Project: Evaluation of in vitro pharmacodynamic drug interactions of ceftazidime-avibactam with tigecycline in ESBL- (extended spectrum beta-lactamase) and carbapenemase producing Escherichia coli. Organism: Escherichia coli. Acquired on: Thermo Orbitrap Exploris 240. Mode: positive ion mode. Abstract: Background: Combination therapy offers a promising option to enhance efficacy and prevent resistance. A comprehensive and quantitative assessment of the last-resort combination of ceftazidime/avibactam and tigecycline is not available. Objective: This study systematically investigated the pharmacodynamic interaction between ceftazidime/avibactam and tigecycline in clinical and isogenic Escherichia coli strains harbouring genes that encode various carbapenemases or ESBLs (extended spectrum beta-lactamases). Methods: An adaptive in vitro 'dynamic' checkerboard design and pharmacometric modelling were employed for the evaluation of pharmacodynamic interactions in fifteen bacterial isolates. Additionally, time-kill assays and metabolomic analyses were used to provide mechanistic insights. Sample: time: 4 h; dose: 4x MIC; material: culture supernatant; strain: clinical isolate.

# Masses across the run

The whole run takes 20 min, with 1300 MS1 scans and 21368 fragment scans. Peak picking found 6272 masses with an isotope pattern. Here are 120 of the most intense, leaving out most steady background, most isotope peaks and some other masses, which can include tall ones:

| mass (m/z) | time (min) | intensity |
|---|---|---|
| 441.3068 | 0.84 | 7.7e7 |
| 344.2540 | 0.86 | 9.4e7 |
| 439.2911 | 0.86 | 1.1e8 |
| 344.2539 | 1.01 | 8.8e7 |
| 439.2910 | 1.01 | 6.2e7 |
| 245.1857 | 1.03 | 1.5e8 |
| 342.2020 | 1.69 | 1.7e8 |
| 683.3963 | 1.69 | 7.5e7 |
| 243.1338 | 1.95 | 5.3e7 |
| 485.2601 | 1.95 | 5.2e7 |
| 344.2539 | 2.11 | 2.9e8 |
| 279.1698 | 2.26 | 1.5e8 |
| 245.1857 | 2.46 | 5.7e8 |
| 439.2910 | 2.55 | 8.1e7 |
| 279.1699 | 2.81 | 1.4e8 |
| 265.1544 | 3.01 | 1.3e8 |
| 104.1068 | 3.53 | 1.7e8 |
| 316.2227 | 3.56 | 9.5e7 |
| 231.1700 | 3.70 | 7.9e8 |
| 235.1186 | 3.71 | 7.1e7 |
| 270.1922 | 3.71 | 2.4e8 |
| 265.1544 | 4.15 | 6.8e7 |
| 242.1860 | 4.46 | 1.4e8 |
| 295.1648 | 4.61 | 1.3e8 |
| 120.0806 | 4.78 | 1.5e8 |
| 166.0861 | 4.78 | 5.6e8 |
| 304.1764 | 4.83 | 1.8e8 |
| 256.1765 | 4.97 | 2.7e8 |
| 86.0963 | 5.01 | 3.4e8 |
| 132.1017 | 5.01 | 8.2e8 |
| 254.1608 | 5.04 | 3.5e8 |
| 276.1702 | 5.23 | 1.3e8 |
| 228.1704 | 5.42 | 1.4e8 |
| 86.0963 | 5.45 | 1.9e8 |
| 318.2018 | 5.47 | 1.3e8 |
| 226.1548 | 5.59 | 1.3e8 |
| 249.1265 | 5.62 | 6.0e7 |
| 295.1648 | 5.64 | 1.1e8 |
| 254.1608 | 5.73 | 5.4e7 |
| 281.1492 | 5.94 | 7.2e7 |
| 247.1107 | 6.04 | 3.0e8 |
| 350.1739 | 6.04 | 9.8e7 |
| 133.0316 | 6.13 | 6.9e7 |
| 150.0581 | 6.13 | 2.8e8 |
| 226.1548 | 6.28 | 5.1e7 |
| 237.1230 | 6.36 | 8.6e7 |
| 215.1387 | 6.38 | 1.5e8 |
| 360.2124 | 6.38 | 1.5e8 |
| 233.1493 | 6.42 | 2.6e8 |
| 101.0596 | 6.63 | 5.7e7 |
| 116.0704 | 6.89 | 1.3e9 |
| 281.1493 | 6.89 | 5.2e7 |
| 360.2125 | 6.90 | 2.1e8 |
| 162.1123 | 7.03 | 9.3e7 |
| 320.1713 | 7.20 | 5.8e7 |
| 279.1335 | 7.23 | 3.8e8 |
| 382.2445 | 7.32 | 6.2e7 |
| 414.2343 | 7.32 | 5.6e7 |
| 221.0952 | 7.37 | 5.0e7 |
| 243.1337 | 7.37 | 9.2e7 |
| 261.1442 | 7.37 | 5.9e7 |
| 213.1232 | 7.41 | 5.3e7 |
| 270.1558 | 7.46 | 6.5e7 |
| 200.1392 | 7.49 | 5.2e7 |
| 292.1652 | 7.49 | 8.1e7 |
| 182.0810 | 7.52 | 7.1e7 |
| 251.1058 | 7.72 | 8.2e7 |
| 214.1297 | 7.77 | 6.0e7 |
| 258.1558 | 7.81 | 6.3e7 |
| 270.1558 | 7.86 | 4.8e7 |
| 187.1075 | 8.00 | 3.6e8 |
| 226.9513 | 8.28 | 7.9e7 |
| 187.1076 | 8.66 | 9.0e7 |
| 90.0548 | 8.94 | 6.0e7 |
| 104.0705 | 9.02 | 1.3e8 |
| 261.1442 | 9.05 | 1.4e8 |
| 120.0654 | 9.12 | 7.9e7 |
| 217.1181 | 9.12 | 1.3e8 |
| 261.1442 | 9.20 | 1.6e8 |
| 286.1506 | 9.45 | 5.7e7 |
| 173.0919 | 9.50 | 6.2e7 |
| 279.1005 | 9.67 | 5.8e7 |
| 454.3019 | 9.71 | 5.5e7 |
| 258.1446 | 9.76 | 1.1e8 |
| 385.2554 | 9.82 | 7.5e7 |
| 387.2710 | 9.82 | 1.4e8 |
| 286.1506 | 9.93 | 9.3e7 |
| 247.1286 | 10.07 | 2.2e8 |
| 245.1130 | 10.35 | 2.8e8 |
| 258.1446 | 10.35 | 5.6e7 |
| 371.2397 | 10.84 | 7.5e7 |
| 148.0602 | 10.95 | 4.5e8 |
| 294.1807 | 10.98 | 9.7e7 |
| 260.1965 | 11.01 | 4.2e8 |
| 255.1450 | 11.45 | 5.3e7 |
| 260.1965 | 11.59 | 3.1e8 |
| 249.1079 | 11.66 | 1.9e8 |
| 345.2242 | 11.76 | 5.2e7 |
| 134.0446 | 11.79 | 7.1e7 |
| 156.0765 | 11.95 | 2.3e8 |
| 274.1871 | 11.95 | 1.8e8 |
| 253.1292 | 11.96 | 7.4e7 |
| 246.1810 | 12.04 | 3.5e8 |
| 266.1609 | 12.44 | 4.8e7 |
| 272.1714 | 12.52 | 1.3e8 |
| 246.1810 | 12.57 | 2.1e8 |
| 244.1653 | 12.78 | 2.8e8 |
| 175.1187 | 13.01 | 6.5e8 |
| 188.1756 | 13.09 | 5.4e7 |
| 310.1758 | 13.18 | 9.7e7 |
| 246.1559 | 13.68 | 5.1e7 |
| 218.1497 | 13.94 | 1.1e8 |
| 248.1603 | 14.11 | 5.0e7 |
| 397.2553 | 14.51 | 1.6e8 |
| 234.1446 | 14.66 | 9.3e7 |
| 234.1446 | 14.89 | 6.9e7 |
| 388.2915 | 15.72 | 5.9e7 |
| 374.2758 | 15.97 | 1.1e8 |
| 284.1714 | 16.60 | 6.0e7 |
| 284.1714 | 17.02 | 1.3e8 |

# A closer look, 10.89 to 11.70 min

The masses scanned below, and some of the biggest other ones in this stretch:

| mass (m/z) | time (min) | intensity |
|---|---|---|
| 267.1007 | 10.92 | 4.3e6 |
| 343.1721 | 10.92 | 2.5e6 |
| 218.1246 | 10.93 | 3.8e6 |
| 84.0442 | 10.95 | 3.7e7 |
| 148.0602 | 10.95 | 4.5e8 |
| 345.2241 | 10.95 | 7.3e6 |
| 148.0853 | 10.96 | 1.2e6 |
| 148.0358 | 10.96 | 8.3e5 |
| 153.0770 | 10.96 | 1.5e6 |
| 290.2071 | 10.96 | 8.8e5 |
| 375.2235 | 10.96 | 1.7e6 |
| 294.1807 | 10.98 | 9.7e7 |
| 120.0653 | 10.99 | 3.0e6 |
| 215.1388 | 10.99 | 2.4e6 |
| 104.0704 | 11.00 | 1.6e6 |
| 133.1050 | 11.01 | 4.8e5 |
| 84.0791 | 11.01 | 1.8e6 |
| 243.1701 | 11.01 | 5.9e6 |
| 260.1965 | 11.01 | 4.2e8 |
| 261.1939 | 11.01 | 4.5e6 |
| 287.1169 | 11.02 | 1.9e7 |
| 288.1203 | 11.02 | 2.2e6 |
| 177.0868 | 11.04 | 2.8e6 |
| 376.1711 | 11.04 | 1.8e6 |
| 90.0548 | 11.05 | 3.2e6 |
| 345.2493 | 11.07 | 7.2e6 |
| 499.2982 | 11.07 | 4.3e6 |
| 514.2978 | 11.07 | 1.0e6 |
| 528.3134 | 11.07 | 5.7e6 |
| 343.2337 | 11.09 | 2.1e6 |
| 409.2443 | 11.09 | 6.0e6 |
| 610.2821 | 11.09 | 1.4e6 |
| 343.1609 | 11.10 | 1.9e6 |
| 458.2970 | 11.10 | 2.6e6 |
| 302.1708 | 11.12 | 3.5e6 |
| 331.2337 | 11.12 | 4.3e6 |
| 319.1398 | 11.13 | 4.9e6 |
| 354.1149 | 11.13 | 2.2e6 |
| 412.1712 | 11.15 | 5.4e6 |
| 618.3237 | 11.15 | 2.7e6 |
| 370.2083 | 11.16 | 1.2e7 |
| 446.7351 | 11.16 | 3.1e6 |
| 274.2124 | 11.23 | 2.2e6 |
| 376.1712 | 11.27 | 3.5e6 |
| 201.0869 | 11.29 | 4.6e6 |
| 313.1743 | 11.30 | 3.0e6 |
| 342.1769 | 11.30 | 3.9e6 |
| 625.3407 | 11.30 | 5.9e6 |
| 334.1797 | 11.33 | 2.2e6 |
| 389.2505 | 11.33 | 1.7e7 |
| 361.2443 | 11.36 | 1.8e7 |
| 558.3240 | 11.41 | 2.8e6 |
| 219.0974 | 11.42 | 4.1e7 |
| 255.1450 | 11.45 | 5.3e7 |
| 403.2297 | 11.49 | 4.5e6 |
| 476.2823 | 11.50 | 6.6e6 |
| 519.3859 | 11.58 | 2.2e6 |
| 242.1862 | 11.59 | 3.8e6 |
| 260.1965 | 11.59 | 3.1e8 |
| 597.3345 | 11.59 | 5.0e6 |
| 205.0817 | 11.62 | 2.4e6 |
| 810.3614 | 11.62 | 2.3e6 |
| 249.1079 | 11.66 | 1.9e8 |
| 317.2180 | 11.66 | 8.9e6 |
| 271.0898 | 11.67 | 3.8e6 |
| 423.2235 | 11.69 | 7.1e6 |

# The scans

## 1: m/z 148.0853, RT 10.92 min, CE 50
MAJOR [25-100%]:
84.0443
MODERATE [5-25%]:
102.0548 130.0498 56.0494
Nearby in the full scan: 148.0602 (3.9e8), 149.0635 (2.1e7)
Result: By mass alone: 102.0548 C4H8NO2+, 56.0494 C3H6N+. Formula: undetermined. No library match. The spectrum may be mixed.

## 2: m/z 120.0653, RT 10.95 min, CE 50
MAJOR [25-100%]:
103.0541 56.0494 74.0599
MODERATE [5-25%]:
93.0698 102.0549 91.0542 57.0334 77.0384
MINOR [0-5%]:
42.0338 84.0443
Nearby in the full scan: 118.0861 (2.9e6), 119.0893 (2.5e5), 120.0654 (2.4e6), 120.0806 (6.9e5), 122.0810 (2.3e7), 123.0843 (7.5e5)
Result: Ion formula C4H10NO3+; adduct and structure open. Estimated probability 1.00. Likely class: Carboxylic acids and derivatives.
Fragment ions:
  56.0494 C3H6N+
  57.0334 C3H5O+
  74.0599 C3H8NO+
  102.0549 C4H8NO2+

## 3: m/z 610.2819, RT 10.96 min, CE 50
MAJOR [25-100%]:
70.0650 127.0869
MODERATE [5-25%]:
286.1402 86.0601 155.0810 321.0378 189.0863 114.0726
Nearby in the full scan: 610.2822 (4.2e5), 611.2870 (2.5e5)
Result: [M+H]+ of C26H39N7O10; a weak lead is NCC(=O)N1CCCC1C(=O)N1CC(O)CC1C(=O)NCC(=O)N1CCCC1C(=O)N1CC(O)CC1C(=O)NCC(=O)O or something close to it. Estimated probability 0.55.
Fragment ions:
  70.0650 C4H8N+
  86.0601 C4H8NO+
  127.0869 C6H11N2O+
  155.0810 C7H11N2O2+
  189.0863 C7H13N2O4+

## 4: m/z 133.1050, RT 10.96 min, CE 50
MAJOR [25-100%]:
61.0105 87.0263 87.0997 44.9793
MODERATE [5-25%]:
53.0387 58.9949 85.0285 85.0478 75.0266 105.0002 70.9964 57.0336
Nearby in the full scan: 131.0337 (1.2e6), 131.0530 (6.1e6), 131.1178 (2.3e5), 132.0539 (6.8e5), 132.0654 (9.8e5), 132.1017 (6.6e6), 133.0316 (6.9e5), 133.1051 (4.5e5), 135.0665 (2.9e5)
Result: Ion formula probably C6H14NO2+. The selected precursor is its M+1 isotope peak. The spectrum may be mixed.

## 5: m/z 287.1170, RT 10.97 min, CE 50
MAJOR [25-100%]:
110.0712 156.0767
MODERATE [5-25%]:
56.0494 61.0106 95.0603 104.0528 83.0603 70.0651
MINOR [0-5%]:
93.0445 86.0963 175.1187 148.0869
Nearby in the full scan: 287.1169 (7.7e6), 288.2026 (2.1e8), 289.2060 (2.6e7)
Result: [M+H]+ of C11H18N4O3S; probably methionylhistidine, CSCCC(N)C(=O)NC(Cc1cnc[nH]1)C(=O)O or a near isomer. Estimated probability 0.76.
Fragment ions:
  56.0494 C3H6N+
  61.0106 C2H5S+
  70.0651 C4H8N+
  83.0603 C4H7N2+
  86.0963 C5H12N+
  93.0445 C5H5N2+
  95.0603 C5H7N2+
  104.0528 C4H10NS+
  110.0712 C5H8N3+
  156.0767 C6H10N3O2+

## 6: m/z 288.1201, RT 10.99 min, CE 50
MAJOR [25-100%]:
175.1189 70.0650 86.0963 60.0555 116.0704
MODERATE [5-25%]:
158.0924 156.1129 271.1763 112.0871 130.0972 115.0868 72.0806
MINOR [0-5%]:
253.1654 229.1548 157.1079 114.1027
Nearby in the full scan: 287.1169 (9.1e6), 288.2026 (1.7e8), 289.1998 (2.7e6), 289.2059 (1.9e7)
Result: Ion formula probably C11H19N4O3S+. The selected precursor is its M+1 isotope peak. Estimated probability 0.53. The spectrum may be mixed.

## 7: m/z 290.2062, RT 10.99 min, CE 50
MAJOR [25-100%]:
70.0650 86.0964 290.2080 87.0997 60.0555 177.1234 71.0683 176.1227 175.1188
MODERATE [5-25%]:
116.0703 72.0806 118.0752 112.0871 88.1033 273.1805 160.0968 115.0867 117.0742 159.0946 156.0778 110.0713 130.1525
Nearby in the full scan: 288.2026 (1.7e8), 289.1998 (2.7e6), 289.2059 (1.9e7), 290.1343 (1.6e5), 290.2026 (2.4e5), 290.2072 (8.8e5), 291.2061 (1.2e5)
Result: Precursor loses NH3 to 273.1805. By mass alone: 160.0968 C7H14NO3+, 116.0703 C5H10NO2+, 115.0867 C5H11N2O+, 112.0871 C5H10N3+, 86.0964 C5H12N+, 72.0806 C4H10N+, 70.0650 C4H8N+. Commonly read as 86.0964 (leucine or isoleucine immonium), 70.0650 (proline immonium), though other structures fit. Formula: undetermined. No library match.

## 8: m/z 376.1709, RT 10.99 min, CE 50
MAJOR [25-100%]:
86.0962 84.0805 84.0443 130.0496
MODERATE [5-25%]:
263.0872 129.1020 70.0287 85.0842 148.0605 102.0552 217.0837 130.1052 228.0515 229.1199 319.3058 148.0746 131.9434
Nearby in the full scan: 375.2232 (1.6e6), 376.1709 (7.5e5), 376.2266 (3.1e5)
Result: Likely formula C15H25N3O8 ([M+H]+, ion C15H26N3O8+). Estimated probability 0.99.
Chance of each structure for C15H25N3O8 [M+H]+:
  Leu-Asp-Glu, CC(C)CC(N)C(=O)NC(CC(=O)O)C(=O)NC(CCC(=O)O)C(=O)O, p=0.13
  Ile-Asp-Glu, CCC(C)C(N)C(=O)NC(CC(=O)O)C(=O)NC(CCC(=O)O)C(=O)O, p=0.08
  not listed, p=0.79
Fragment ions:
  70.0287 C3H4NO+
  84.0443 C4H6NO+
  84.0805 C5H10N+
  86.0962 C5H12N+
  102.0552 C4H8NO2+
  129.1020 C6H13N2O+
  130.0496 C5H8NO3+
  148.0605 C5H10NO4+
  148.0746 C9H10NO+
  263.0872 C9H15N2O7+

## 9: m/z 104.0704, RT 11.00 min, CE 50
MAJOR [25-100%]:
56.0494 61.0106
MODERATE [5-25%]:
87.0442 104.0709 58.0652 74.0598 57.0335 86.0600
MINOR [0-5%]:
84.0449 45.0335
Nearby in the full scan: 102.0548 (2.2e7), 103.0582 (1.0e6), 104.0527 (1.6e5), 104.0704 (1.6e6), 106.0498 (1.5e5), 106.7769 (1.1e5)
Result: Likely formula C4H9NO2 ([M+H]+, ion C4H10NO2+). Estimated probability 0.86.
Chance of each structure for C4H9NO2 [M+H]+:
  (3-aminooxetan-3-yl)methanol, NC1(CO)COC1, p=0.11
  not listed, p=0.89
Fragment ions:
  56.0494 C3H6N+
  57.0335 C3H5O+
  58.0652 C3H8N+
  74.0598 C3H8NO+
  86.0600 C4H8NO+
  87.0442 C4H7O2+
  104.0709 C4H10NO2+ precursor

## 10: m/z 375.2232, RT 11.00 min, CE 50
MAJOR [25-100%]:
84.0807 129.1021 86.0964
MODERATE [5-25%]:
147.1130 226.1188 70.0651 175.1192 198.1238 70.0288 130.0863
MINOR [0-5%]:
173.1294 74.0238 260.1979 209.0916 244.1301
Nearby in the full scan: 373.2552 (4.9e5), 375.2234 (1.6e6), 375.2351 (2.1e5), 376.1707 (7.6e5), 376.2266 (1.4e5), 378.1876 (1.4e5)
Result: Likely formula C16H30N4O6 ([M+H]+, ion C16H31N4O6+). Estimated probability 0.97.
Chance of each structure for C16H30N4O6 [M+H]+:
  isoleucylaspartyllysine, CCC(C)C(N)C(=O)NC(CC(=O)O)C(=O)NC(CCCCN)C(=O)O, p=0.24
  leucylaspartyllysine, CC(C)CC(N)C(=O)NC(CC(=O)O)C(=O)NC(CCCCN)C(=O)O, p=0.07
  not listed, p=0.69
Fragment ions:
  70.0288 C3H4NO+
  70.0651 C4H8N+
  74.0238 C2H4NO2+
  84.0807 C5H10N+
  86.0964 C5H12N+
  129.1021 C6H13N2O+
  130.0863 C6H12NO2+
  147.1130 C6H15N2O2+
  175.1192 C6H15N4O2+
  198.1238 C9H16N3O2+
  226.1188 C10H16N3O3+

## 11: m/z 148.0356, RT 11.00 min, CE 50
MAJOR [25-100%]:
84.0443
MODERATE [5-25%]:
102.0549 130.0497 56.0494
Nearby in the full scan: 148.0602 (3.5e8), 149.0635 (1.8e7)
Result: By mass alone: 84.0443 C4H6NO+, 56.0494 C3H6N+. Commonly read as 84.0443 (glutamate or glutamine fragment), though other structures fit. Formula: undetermined. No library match. The spectrum may be mixed.

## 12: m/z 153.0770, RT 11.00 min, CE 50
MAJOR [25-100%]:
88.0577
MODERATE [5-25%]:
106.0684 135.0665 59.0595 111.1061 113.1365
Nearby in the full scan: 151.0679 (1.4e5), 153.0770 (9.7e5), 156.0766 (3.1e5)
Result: Precursor loses H2O to 135.0665. By mass alone: 135.0665 C6H7N4+. Formula: undetermined. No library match.

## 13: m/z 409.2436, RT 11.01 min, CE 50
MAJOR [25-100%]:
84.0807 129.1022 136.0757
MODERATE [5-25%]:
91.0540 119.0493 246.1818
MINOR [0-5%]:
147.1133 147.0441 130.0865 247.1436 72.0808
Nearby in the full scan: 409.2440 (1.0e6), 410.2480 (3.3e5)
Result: [M+H]+ of C20H32N4O5; a weak lead is Lys-Val-Tyr, CC(C)C(NC(=O)C(N)CCCCN)C(=O)NC(Cc1ccc(O)cc1)C(=O)O or something close to it. Estimated probability 0.66.
Fragment ions:
  84.0807 C5H10N+
  91.0540 C7H7+
  119.0493 C8H7O+
  129.1022 C6H13N2O+
  136.0757 C8H10NO+
  147.1133 C6H15N2O2+
  246.1818 C11H24N3O3+

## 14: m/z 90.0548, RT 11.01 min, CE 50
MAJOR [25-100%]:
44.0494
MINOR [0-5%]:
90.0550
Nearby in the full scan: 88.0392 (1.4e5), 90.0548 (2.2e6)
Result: Likely formula C3H7NO2 ([M+H]+, ion C3H8NO2+). Estimated probability 0.84.
Chance of each structure for C3H7NO2 [M+H]+:
  Sarcosine, CNCC(=O)O, p=0.37
  not listed, p=0.63
Fragment ions:
  44.0494 C2H6N+
  90.0550 C3H8NO2+ precursor

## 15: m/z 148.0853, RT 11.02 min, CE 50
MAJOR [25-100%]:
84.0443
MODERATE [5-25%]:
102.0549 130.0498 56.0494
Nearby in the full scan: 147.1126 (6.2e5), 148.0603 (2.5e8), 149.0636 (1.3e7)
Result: By mass alone: 102.0549 C4H8NO2+, 56.0494 C3H6N+. Formula: undetermined. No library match. The spectrum may be mixed.

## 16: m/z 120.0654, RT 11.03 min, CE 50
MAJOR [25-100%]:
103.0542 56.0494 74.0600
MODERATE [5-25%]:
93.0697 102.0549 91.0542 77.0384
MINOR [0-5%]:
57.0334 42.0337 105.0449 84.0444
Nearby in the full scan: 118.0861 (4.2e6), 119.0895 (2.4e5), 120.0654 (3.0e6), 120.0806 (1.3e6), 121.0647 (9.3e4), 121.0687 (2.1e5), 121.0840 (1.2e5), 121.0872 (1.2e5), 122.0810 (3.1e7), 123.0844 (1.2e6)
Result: Ion formula C4H10NO3+; adduct and structure open.

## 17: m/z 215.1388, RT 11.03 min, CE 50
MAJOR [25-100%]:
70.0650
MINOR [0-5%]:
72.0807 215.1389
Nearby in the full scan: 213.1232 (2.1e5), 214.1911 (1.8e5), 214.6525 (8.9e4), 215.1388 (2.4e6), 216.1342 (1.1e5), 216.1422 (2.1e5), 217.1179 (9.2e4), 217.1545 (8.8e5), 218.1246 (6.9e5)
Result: [M+H]+ of C10H18N2O3; probably H-Pro-Val-OH, CC(C)C(NC(=O)C1CCCN1)C(=O)O or a near isomer. Estimated probability 0.77. Likely class: Carboxylic acids and derivatives.
Fragment ions:
  70.0650 C4H8N+
  215.1389 C10H19N2O3+ precursor

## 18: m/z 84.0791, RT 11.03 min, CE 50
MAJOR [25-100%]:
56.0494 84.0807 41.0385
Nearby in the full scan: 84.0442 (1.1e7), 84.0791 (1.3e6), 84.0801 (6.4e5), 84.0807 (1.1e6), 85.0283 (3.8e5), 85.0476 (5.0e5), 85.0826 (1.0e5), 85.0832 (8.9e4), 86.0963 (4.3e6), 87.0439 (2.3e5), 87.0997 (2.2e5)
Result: Likely formula C5H9N ([M+H]+, ion C5H10N+). Estimated probability 0.84. The spectrum may be mixed.
Chance of each structure for C5H9N [M+H]+:
  Pentanenitrile, CCCCC#N, p=0.10
  2-ethyl-3-methyl-2H-azirine, CCC1N=C1C, p=0.05
  2-Methylbutyronitrile, CCC(C)C#N, p=0.05
  not listed, p=0.80
Fragment ions:
  41.0385 C3H5+
  56.0494 C3H6N+
  84.0807 C5H10N+ precursor

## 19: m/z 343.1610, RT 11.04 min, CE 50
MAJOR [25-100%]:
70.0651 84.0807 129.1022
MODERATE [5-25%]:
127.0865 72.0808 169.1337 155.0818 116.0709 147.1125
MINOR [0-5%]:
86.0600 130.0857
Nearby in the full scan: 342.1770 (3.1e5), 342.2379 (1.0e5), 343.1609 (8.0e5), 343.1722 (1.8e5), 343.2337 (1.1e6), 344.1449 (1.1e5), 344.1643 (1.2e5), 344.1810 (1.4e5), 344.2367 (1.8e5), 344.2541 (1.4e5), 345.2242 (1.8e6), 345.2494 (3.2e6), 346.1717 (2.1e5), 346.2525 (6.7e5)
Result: Likely formula C14H22N4O6 ([M+H]+, ion C14H23N4O6+). Estimated probability 0.89. The spectrum may be mixed.
Chance of each structure for C14H22N4O6 [M+H]+:
  NCC(=O)N1CCCC1C(=O)NCC(=O)N1CC(O)CC1C(=O)O, p=0.10
  NCC(=O)N1CCCC1C(=O)N1CC(O)CC1C(=O)NCC(=O)O (in silico), p=0.07
  not listed, p=0.83
Fragment ions:
  70.0651 C4H8N+
  72.0808 C4H10N+
  84.0807 C5H10N+
  86.0600 C4H8NO+
  116.0709 C5H10NO2+
  127.0865 C6H11N2O+
  129.1022 C6H13N2O+
  147.1125 C6H15N2O2+
  155.0818 C7H11N2O2+
  169.1337 C9H17N2O+

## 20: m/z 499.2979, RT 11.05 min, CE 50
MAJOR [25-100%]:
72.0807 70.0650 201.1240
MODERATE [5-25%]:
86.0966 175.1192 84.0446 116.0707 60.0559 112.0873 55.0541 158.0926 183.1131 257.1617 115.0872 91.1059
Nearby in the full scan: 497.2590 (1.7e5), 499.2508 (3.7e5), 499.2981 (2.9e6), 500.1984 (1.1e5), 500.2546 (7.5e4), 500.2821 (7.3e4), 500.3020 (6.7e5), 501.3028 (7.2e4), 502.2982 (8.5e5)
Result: Ion formula C21H39N8O6+; adduct and structure open. Estimated probability 0.96. Likely class: Polypeptides. A better scan would help confirm this.
Fragment ions:
  55.0541 C4H7+
  70.0650 C4H8N+
  72.0807 C4H10N+
  84.0446 C4H6NO+
  86.0966 C5H12N+
  112.0873 C5H10N3+
  115.0872 C5H11N2O+
  116.0707 C5H10NO2+
  158.0926 C6H12N3O2+
  175.1192 C6H15N4O2+
  183.1131 C9H15N2O2+
  201.1240 C9H17N2O3+

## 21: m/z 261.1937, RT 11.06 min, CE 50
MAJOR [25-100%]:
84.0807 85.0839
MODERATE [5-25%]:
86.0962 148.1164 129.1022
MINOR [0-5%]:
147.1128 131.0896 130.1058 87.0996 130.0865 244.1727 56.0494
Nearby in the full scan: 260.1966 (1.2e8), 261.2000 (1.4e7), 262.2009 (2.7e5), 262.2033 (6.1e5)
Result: By mass alone: 129.1022 C6H13N2O+, 86.0962 C5H12N+, 84.0807 C5H10N+. Commonly read as 84.0807 (lysine or pipecolate immonium), though other structures fit. Formula: undetermined. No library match. The spectrum may be mixed.

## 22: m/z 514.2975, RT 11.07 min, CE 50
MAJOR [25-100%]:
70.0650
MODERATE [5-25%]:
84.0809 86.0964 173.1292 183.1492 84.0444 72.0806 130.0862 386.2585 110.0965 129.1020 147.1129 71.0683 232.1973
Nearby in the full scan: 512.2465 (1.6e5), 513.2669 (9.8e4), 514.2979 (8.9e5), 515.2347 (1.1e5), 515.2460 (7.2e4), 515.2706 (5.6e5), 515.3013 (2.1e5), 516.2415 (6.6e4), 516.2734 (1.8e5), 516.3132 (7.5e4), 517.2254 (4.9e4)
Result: Likely formula C22H39N7O7 ([M+H]+, ion C22H40N7O7+). Estimated probability 0.93. Likely class: Polypeptides. A better scan would help confirm this.
Fragment ions:
  70.0650 C4H8N+
  72.0806 C4H10N+
  84.0444 C4H6NO+
  84.0809 C5H10N+
  86.0964 C5H12N+
  110.0965 C7H12N+
  129.1020 C6H13N2O+
  130.0862 C6H12NO2+
  147.1129 C6H15N2O2+
  173.1292 C8H17N2O2+
  183.1492 C10H19N2O+

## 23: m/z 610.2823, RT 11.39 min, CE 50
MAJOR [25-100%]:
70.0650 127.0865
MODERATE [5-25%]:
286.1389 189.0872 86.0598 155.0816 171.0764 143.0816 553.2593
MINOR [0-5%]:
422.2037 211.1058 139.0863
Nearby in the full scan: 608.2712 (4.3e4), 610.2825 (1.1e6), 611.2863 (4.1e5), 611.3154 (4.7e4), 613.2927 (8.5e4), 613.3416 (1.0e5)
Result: [M+H]+ of C26H39N7O10; a weak lead is NCC(=O)N1CCCC1C(=O)N1CC(O)CC1C(=O)NCC(=O)N1CCCC1C(=O)N1CC(O)CC1C(=O)NCC(=O)O or something close to it. Estimated probability 0.56. Likely class: Carboxylic acids and derivatives.
Fragment ions:
  70.0650 C4H8N+
  86.0598 C4H8NO+
  127.0865 C6H11N2O+
  143.0816 C6H11N2O2+
  155.0816 C7H11N2O2+
  171.0764 C7H11N2O3+
  189.0872 C7H13N2O4+
  286.1389 C12H20N3O5+
  422.2037 C19H28N5O6+

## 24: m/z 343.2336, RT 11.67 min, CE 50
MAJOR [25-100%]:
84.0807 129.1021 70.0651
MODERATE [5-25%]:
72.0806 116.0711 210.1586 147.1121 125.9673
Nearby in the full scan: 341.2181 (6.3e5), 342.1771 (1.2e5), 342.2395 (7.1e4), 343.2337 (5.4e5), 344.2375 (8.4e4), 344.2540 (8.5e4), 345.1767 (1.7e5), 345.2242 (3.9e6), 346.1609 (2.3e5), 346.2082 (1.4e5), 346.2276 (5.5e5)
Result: [M+H]+ of C16H30N4O4; a weak lead is Lys-Val-Pro, CC(C)C(NC(=O)C(N)CCCCN)C(=O)N1CCCC1C(=O)O or something close to it. Estimated probability 0.50. Likely class: Carboxylic acids and derivatives.
Chance of each structure for C16H30N4O4 [M+H]+:
  Lys-Val-Pro, CC(C)C(NC(=O)C(N)CCCCN)C(=O)N1CCCC1C(=O)O, p=0.38
  Val-Lys-Pro, CC(C)C(N)C(=O)NC(CCCCN)C(=O)N1CCCC1C(=O)O, p=0.03
  not listed, p=0.59
Fragment ions:
  70.0651 C4H8N+
  72.0806 C4H10N+
  84.0807 C5H10N+
  116.0711 C5H10NO2+
  129.1021 C6H13N2O+
  147.1121 C6H15N2O2+

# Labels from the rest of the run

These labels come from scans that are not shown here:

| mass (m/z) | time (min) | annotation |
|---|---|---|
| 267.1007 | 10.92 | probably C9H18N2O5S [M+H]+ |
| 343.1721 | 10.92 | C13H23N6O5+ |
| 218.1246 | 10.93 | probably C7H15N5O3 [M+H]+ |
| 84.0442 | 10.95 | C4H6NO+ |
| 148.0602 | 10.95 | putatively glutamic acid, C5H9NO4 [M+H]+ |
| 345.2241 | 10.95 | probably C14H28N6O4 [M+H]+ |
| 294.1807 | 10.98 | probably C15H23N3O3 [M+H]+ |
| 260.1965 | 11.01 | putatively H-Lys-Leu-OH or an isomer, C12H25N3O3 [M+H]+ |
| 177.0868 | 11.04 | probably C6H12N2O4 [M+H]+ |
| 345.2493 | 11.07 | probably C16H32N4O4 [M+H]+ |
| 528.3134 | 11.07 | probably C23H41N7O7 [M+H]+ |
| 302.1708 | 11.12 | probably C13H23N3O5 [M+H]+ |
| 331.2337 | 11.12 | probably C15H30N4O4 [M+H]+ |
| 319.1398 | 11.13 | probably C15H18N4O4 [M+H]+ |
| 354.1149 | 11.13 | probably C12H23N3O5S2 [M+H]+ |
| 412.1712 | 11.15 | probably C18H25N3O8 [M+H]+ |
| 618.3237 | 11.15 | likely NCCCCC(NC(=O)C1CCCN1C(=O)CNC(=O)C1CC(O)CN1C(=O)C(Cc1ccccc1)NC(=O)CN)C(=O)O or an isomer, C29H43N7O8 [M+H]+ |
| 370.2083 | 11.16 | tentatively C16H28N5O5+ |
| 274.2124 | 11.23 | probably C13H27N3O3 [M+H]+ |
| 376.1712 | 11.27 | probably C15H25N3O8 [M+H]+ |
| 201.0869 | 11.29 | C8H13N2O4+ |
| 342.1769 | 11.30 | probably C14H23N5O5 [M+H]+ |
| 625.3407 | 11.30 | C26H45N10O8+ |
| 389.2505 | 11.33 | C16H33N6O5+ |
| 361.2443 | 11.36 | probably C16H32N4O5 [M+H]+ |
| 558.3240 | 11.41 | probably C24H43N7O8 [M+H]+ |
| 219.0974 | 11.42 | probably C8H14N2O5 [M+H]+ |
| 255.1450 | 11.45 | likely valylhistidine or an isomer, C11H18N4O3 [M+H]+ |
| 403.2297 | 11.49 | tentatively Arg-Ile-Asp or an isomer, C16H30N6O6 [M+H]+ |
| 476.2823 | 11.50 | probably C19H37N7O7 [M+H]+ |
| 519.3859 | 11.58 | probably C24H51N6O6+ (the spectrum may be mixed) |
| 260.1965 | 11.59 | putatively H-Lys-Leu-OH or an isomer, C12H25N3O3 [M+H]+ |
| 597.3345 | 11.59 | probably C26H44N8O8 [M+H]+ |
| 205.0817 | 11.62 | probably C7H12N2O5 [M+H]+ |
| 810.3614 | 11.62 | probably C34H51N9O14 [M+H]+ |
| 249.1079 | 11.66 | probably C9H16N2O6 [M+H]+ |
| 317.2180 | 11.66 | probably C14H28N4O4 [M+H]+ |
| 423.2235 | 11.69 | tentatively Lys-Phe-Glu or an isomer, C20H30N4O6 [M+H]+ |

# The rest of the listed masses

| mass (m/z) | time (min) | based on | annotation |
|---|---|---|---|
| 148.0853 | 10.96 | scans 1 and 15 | unassigned |
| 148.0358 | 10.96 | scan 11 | unassigned |
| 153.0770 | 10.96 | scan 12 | unassigned |
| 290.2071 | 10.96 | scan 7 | unassigned |
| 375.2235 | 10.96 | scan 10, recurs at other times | probably C16H30N4O6 [M+H]+ (perhaps background, or a peak's tail) |
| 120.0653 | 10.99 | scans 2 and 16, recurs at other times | C4H10NO3+ (perhaps background, or a peak's tail) |
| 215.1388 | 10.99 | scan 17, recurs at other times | likely H-Pro-Val-OH or an isomer, C10H18N2O3 [M+H]+ (perhaps background, or a peak's tail) |
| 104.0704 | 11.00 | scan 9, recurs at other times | probably C4H9NO2 [M+H]+ (perhaps background, or a peak's tail) |
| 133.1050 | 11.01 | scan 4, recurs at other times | perhaps an isotope peak of C6H14NO2+ (perhaps background, or a peak's tail) |
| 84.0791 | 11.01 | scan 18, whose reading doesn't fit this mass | unassigned |
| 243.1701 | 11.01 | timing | probably [M+H-NH3]+ of the molecule that gives 260.1965 (putatively H-Lys-Leu-OH or an isomer) |
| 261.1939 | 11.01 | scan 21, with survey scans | probably an isotope peak of 260.1965 |
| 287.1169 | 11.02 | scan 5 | likely methionylhistidine or an isomer, C11H18N4O3S [M+H]+ |
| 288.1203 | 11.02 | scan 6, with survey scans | probably an isotope peak of 287.1169 |
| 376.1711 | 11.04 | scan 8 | probably C15H25N3O8 [M+H]+ |
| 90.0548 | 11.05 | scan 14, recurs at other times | probably C3H7NO2 [M+H]+ (perhaps background, or a peak's tail) |
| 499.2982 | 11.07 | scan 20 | probably C21H39N8O6+ |
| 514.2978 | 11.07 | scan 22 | probably C22H39N7O7 [M+H]+ |
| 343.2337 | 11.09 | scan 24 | tentatively Lys-Val-Pro or an isomer, C16H30N4O4 [M+H]+ |
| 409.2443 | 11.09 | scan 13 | tentatively Lys-Val-Tyr or an isomer, C20H32N4O5 [M+H]+ |
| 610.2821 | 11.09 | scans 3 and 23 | tentatively NCC(=O)N1CCCC1C(=O)N1CC(O)CC1C(=O)NCC(=O)N1CCCC1C(=O)N1CC(O)CC1C(=O)NCC(=O)O or an isomer, C26H39N7O10 [M+H]+ |
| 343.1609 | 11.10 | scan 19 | probably C14H22N4O6 [M+H]+ (the spectrum may be mixed) |
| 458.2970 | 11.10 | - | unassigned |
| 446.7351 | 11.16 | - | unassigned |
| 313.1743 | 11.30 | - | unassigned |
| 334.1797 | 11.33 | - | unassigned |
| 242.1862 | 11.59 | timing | probably [M+H-H2O]+ of the molecule that gives 260.1965 (putatively H-Lys-Leu-OH or an isomer) |
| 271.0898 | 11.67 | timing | probably [M+Na]+ of the molecule that gives 249.1079 (C9H16N2O6) |

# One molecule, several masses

- At 11.01 min, 2 masses probably come from one molecule, putatively H-Lys-Leu-OH or an isomer (C12H25N3O3): 260.1965 [M+H]+ and 243.1701 [M+H-NH3]+.
- At 11.59 min, 2 masses probably come from one molecule, putatively H-Lys-Leu-OH or an isomer (C12H25N3O3): 260.1965 [M+H]+ and 242.1862 [M+H-H2O]+.
- At 11.66 min, 2 masses probably come from one molecule, C9H16N2O6: 249.1079 [M+H]+ and 271.0898 [M+Na]+.